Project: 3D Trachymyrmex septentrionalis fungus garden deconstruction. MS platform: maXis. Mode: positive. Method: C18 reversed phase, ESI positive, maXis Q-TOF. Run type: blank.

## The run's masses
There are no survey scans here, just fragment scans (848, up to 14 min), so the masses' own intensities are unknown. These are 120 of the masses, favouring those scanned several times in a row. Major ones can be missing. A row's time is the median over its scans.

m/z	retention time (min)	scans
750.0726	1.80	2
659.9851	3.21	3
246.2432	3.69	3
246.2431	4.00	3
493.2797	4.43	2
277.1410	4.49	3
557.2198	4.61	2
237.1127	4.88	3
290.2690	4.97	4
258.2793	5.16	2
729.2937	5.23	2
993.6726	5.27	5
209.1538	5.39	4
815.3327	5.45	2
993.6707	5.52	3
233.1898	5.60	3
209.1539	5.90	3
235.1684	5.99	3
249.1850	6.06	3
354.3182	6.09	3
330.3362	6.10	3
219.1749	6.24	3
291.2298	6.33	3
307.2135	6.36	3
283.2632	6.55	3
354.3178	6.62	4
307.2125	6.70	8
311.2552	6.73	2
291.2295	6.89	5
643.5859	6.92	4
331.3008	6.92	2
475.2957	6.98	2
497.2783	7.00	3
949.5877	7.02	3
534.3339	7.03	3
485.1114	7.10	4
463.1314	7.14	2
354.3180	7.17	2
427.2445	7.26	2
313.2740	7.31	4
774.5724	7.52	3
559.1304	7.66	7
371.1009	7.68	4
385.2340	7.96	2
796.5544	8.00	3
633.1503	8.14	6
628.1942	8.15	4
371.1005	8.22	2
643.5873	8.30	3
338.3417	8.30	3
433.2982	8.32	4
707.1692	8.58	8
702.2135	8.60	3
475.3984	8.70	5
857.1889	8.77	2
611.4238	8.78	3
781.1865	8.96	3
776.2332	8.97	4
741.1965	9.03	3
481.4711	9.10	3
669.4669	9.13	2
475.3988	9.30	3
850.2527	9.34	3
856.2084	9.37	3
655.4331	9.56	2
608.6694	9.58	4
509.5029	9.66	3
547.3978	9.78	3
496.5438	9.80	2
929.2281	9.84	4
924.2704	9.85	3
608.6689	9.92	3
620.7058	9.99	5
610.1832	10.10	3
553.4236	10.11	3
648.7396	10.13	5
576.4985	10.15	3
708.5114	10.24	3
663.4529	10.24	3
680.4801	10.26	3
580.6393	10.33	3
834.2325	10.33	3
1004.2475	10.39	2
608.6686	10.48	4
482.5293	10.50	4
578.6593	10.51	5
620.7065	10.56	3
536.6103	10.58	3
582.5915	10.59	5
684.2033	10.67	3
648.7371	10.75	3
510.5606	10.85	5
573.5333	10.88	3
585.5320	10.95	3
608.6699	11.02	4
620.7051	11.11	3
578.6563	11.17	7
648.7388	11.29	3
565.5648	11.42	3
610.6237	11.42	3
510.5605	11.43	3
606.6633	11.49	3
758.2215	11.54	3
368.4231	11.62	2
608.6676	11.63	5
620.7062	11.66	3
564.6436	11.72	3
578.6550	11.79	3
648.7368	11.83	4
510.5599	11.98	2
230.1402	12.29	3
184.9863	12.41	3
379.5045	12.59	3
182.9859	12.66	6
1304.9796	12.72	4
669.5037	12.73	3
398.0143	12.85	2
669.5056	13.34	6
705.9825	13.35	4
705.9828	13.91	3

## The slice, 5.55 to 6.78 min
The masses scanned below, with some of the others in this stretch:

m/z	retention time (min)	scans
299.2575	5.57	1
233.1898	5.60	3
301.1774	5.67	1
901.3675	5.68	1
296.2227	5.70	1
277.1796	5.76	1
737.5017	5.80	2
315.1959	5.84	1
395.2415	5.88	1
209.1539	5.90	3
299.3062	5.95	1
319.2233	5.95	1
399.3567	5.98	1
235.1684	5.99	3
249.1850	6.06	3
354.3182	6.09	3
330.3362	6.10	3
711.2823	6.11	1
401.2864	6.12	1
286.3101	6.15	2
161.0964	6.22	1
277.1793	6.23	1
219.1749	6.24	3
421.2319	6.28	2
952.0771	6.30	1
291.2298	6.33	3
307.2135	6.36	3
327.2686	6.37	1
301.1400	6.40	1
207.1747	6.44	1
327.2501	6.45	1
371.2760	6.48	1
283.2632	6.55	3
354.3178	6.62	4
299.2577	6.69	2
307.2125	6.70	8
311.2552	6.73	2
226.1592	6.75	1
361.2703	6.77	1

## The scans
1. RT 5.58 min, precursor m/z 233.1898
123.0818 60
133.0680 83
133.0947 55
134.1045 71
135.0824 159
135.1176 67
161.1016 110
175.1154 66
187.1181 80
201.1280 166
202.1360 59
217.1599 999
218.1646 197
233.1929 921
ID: Small ions: 135.1176 C10H15+, 123.0818 C8H11O+. Tentative formulas, best first: C16H25O+, score 0.27. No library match.

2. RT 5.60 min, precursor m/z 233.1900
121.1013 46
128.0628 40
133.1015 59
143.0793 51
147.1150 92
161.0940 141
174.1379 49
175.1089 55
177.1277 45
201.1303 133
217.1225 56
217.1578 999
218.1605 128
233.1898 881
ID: Tentative composition C16H25O+. A better scan would help confirm this.

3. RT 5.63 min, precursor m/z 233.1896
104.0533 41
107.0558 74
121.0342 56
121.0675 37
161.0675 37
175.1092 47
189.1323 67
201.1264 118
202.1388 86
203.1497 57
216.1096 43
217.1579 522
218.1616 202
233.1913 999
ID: Tentative composition C16H25O+.

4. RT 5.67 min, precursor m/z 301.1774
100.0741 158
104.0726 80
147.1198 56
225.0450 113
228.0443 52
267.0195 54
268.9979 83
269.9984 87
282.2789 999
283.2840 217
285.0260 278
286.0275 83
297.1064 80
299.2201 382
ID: Tentative composition C17H26NaO3+. This ion alone may not settle the call. Some main peaks are unassigned, so the spectrum may be mixed.

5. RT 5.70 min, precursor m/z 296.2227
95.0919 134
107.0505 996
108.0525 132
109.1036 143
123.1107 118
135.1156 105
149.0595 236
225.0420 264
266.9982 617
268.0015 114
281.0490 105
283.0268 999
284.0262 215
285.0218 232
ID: Tentative composition C17H30NO3+. Some main peaks are unassigned, so the spectrum may be mixed.

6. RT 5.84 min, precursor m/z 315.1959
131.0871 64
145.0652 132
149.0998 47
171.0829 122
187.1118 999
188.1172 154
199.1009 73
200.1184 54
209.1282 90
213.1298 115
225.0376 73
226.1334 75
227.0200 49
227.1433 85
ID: Tentative composition C20H27O3+. The call may need more than this one scan. Estimated probability 0.65.
Annotated peaks:
- 131.0871 C10H11+
- 145.0652 C10H9O+
- 187.1118 C13H15O+
- 227.1433 C16H19O+

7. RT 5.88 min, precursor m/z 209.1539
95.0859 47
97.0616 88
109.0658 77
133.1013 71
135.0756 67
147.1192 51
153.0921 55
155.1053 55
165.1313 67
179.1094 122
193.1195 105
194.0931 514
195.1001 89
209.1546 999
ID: Tentative composition C13H21O2+.

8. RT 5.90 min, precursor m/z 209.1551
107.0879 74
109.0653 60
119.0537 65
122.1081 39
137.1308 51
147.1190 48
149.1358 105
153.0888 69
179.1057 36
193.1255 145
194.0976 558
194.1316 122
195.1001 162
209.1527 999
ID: Mass differences fit C2H4O2 to 149.1358. Formula: undetermined. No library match.

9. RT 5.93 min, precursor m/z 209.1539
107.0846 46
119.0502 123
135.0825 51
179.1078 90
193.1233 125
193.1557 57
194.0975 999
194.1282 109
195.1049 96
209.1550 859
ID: Tentative composition C13H21O2+. Some main peaks are unassigned, so the spectrum may be mixed.

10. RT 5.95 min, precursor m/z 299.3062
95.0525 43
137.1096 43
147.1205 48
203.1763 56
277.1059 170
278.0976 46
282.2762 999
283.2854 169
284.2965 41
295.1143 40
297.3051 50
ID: Composition C18H39N2O+; not identified further.

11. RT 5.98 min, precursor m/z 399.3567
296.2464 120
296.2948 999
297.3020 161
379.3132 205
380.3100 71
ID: [M+H]+ of C23H46N2O3; probably pendecamaine, CCCCCCCCCCCCCCCC(=O)NCCC[N+](C)(C)CC(=O)[O-] or a near isomer. Estimated probability 0.78. Likely class: Carboxylic acids and derivatives.
Annotated peaks:
- 296.2948 C19H38NO+

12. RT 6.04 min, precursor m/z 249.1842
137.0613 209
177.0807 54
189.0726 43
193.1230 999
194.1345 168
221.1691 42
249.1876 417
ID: C16H25O2+; most likely C16H24O2 as [M+H]+. No structure assigned. Estimated probability 0.84.
Candidates for C16H24O2 [M+H]+, with the chance of each:
- 15% 3',5'-Bis(tert-butyl)-4'-hydroxyacetophenone, CC(=O)c1cc(C(C)(C)C)c(O)c(C(C)(C)C)c1
- 85% none of these
Annotated peaks:
- 137.0613 C8H9O2+
- 193.1230 C12H17O2+
- 249.1876 C16H25O2+ precursor

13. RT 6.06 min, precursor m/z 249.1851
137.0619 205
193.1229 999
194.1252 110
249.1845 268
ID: Likely 3',5'-Bis(tert-butyl)-4'-hydroxyacetophenone, CC(=O)c1cc(C(C)(C)C)c(O)c(C(C)(C)C)c1 (C16H24O2, [M+H]+). Estimated probability 0.86.
Candidates for C16H24O2 [M+H]+, with the chance of each:
- 86% 3',5'-Bis(tert-butyl)-4'-hydroxyacetophenone, CC(=O)c1cc(C(C)(C)C)c(O)c(C(C)(C)C)c1
- 4% 1-(3,5-dibutyl-4-hydroxyphenyl)ethanone, CCCCc1cc(C(C)=O)cc(CCCC)c1O
- 10% none of these
Annotated peaks:
- 193.1229 C12H17O2+
- 249.1845 C16H25O2+ precursor

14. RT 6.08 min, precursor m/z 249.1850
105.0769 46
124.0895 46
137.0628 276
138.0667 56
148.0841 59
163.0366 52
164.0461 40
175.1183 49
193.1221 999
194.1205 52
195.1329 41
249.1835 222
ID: C16H25O2+; most likely C16H24O2 as [M+H]+. No structure assigned. A better scan would help confirm this. Estimated probability 0.78.
Candidates for C16H24O2 [M+H]+, with the chance of each:
- 11% 3',5'-Bis(tert-butyl)-4'-hydroxyacetophenone, CC(=O)c1cc(C(C)(C)C)c(O)c(C(C)(C)C)c1
- 89% none of these
Annotated peaks:
- 193.1221 C12H17O2+
- 249.1835 C16H25O2+ precursor

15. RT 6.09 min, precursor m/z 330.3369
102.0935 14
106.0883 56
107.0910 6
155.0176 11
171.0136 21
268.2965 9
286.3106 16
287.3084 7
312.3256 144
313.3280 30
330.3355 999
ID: Composition C20H44NO2+; not identified further. Estimated probability 1.00.
Annotated peaks:
- 286.3106 C18H40NO+
- 312.3256 C20H42NO+
- 330.3355 C20H44NO2+ precursor

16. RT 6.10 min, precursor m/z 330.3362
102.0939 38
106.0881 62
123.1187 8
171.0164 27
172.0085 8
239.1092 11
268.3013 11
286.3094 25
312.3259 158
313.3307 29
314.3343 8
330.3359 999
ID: Composition C20H44NO2+; not identified further.

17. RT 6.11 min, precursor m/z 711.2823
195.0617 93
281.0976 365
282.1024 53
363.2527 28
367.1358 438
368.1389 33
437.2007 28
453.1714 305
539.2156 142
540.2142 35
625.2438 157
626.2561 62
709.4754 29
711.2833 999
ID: Composition C32H48NaO16+; not identified further. Estimated probability 0.99.
Annotated peaks:
- 281.0976 C21H13O+
- 711.2833 C32H48NaO16+ precursor

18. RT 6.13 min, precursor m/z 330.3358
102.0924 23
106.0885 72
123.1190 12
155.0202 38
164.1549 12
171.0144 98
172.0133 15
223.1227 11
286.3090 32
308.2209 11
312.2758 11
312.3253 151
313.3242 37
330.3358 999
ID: Composition C20H44NO2+; not identified further.

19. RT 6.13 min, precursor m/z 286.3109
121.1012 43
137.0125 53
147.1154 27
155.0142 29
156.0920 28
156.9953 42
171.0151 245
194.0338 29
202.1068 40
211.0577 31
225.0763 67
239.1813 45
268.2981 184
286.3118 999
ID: Tentative composition C18H40NO+.

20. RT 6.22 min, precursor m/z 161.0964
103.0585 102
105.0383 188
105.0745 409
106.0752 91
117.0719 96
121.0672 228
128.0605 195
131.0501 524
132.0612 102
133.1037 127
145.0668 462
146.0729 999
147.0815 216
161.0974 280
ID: Composition C11H13O+; not identified further. Possibly formed in the source.

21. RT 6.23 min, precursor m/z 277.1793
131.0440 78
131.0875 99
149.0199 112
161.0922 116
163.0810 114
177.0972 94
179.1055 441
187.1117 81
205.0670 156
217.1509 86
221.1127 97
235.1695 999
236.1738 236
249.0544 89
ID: C17H25O3+; most likely C17H24O3 as [M+H]+. No structure assigned.

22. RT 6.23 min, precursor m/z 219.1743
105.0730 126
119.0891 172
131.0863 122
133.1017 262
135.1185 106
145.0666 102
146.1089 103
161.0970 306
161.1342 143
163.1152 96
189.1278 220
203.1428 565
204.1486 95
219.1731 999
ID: Tentative formulas, best first: C15H23O+, score 0.74. Under C15H23O+: assigned ions: 203.1428 C14H19O+, 189.1278 C13H17O+, 161.0970 C11H13O+, 133.1017 C10H13+, 131.0863 C10H11+. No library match.

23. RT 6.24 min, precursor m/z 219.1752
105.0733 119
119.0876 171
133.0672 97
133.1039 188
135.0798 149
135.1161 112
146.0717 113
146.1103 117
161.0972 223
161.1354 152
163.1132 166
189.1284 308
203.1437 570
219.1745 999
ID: C15H23O+; most likely C15H22O as [M+H]+. No structure assigned. Estimated probability 0.82.
Annotated peaks:
- 135.0798 C9H11O+
- 146.1103 C11H14+•
- 161.0972 C11H13O+
- 163.1132 C11H15O+
- 189.1284 C13H17O+
- 203.1437 C14H19O+
- 219.1745 C15H23O+ precursor

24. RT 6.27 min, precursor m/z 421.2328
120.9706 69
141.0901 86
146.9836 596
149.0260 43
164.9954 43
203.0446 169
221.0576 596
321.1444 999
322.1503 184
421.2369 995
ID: C18H39NaO7P+; most likely C18H39O7P as [M+Na]+. No structure assigned. Estimated probability 0.96. Likely class: Organic phosphoric acids and derivatives.
Candidates for C18H39O7P [M+Na]+, with the chance of each:
- 17% Tri(butoxyethyl)phosphate, CCCCOCCOP(=O)(OCCOCCCC)OCCOCCCC
- 83% none of these
Annotated peaks:
- 141.0901 C6H14NaO2+
- 146.9836 C4H4O4P+
- 203.0446 C6H13NaO4P+
- 321.1444 C12H27NaO6P+
- 421.2369 C18H39NaO7P+ precursor

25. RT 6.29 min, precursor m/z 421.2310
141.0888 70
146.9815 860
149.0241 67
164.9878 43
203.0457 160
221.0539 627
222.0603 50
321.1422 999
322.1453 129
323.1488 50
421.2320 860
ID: [M+Na]+ of Tri(butoxyethyl)phosphate (C18H39O7P); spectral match. CCCCOCCOP(=O)(OCCOCCCC)OCCOCCCC. Class: Organic acids and derivatives > Organic phosphoric acids and derivatives.
Annotated peaks:
- 141.0888 C6H14NaO2+
- 146.9815 C2H5NaO4P+
- 203.0457 C6H13NaO4P+
- 421.2320 C18H39NaO7P+ precursor

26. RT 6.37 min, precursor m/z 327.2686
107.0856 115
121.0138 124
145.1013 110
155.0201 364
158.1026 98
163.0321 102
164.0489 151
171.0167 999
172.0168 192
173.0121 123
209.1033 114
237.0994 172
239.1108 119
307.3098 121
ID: Small ions: 145.1013 C11H13+, 107.0856 C8H11+. Formula: undetermined. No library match.

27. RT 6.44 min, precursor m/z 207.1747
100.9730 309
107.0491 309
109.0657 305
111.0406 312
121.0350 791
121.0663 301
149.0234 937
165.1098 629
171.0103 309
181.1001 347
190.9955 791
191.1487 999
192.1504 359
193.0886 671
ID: Tentative composition C14H23O+. Some main peaks are unassigned, so the spectrum may be mixed.

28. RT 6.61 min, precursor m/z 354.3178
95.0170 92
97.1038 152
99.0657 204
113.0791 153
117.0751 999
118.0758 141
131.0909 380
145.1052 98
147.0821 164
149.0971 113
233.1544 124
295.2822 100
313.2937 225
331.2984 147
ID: Small ions: 149.0971 C10H13O+. Formula: undetermined. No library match.

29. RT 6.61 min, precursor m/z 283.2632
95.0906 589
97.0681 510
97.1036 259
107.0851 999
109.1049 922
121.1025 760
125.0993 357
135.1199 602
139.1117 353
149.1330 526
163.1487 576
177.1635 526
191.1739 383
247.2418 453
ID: Composition C18H35O2+; not identified further. Some main peaks are unassigned, so the spectrum may be mixed.

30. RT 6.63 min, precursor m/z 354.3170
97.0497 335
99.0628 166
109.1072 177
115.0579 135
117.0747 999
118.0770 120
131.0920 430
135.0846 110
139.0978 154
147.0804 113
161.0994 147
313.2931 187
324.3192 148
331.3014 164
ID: Small ions: 139.0978 C6H11N4+. Formula: undetermined. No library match.

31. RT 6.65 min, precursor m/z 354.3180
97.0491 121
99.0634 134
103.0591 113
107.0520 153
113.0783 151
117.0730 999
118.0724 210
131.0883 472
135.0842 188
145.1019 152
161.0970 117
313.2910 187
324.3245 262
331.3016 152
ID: Small ions: 145.1019 C11H13+. Formula: undetermined. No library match.

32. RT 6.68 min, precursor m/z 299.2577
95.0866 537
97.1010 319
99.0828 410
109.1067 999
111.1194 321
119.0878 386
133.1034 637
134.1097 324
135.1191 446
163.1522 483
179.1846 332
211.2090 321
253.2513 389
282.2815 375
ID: Composition C18H35O3+; not identified further.

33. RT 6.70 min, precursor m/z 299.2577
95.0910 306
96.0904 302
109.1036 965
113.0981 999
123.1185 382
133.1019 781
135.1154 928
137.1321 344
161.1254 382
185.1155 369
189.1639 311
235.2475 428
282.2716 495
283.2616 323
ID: Composition C18H35O3+; not identified further.

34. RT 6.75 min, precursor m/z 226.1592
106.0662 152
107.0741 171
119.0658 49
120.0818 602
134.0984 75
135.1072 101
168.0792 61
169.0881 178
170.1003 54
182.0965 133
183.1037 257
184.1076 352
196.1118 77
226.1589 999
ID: Composition C16H20N+; not identified further. Estimated probability 1.00.
Annotated peaks:
- 106.0662 C7H8N+
- 107.0741 C7H9N+•
- 120.0818 C8H10N+
- 169.0881 C12H11N+•
- 182.0965 C13H12N+
- 183.1037 C13H13N+•
- 196.1118 C14H14N+
- 226.1589 C16H20N+ precursor

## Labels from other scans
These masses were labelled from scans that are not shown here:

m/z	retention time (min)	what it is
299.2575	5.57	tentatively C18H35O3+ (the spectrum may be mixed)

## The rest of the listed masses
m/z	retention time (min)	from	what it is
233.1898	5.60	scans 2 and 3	tentatively C16H25O+
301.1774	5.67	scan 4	tentatively C17H26NaO3+ (the spectrum may be mixed)
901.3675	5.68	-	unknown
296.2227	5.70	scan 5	tentatively C17H30NO3+ (the spectrum may be mixed)
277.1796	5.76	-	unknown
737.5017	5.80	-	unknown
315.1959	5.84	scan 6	tentatively C20H27O3+
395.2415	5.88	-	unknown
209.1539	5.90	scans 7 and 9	tentatively C13H21O2+
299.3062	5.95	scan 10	probably C18H39N2O+
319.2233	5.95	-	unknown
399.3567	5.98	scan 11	likely pendecamaine or an isomer, C23H46N2O3 [M+H]+, usually a lab contaminant
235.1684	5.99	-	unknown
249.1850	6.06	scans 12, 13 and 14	likely 3',5'-Bis(tert-butyl)-4'-hydroxyacetophenone, C16H24O2 [M+H]+, usually a lab contaminant
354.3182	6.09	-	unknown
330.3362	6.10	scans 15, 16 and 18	C20H44NO2+
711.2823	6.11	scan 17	C32H48NaO16+
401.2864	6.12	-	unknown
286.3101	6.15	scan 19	tentatively C18H40NO+
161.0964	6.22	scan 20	probably C11H13O+
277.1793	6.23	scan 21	probably C17H24O3 [M+H]+
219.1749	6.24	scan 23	probably C15H22O [M+H]+
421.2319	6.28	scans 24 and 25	putatively Tri(butoxyethyl)phosphate, C18H39O7P [M+Na]+, usually a lab contaminant
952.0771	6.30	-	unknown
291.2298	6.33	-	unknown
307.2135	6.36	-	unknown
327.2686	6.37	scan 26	unknown
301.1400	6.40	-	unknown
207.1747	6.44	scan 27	tentatively C14H23O+ (the spectrum may be mixed)
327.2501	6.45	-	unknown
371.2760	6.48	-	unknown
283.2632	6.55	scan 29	probably C18H35O2+ (the spectrum may be mixed)
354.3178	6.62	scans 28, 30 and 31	unknown
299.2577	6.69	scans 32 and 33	probably C18H35O3+
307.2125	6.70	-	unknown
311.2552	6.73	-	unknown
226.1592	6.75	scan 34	C16H20N+
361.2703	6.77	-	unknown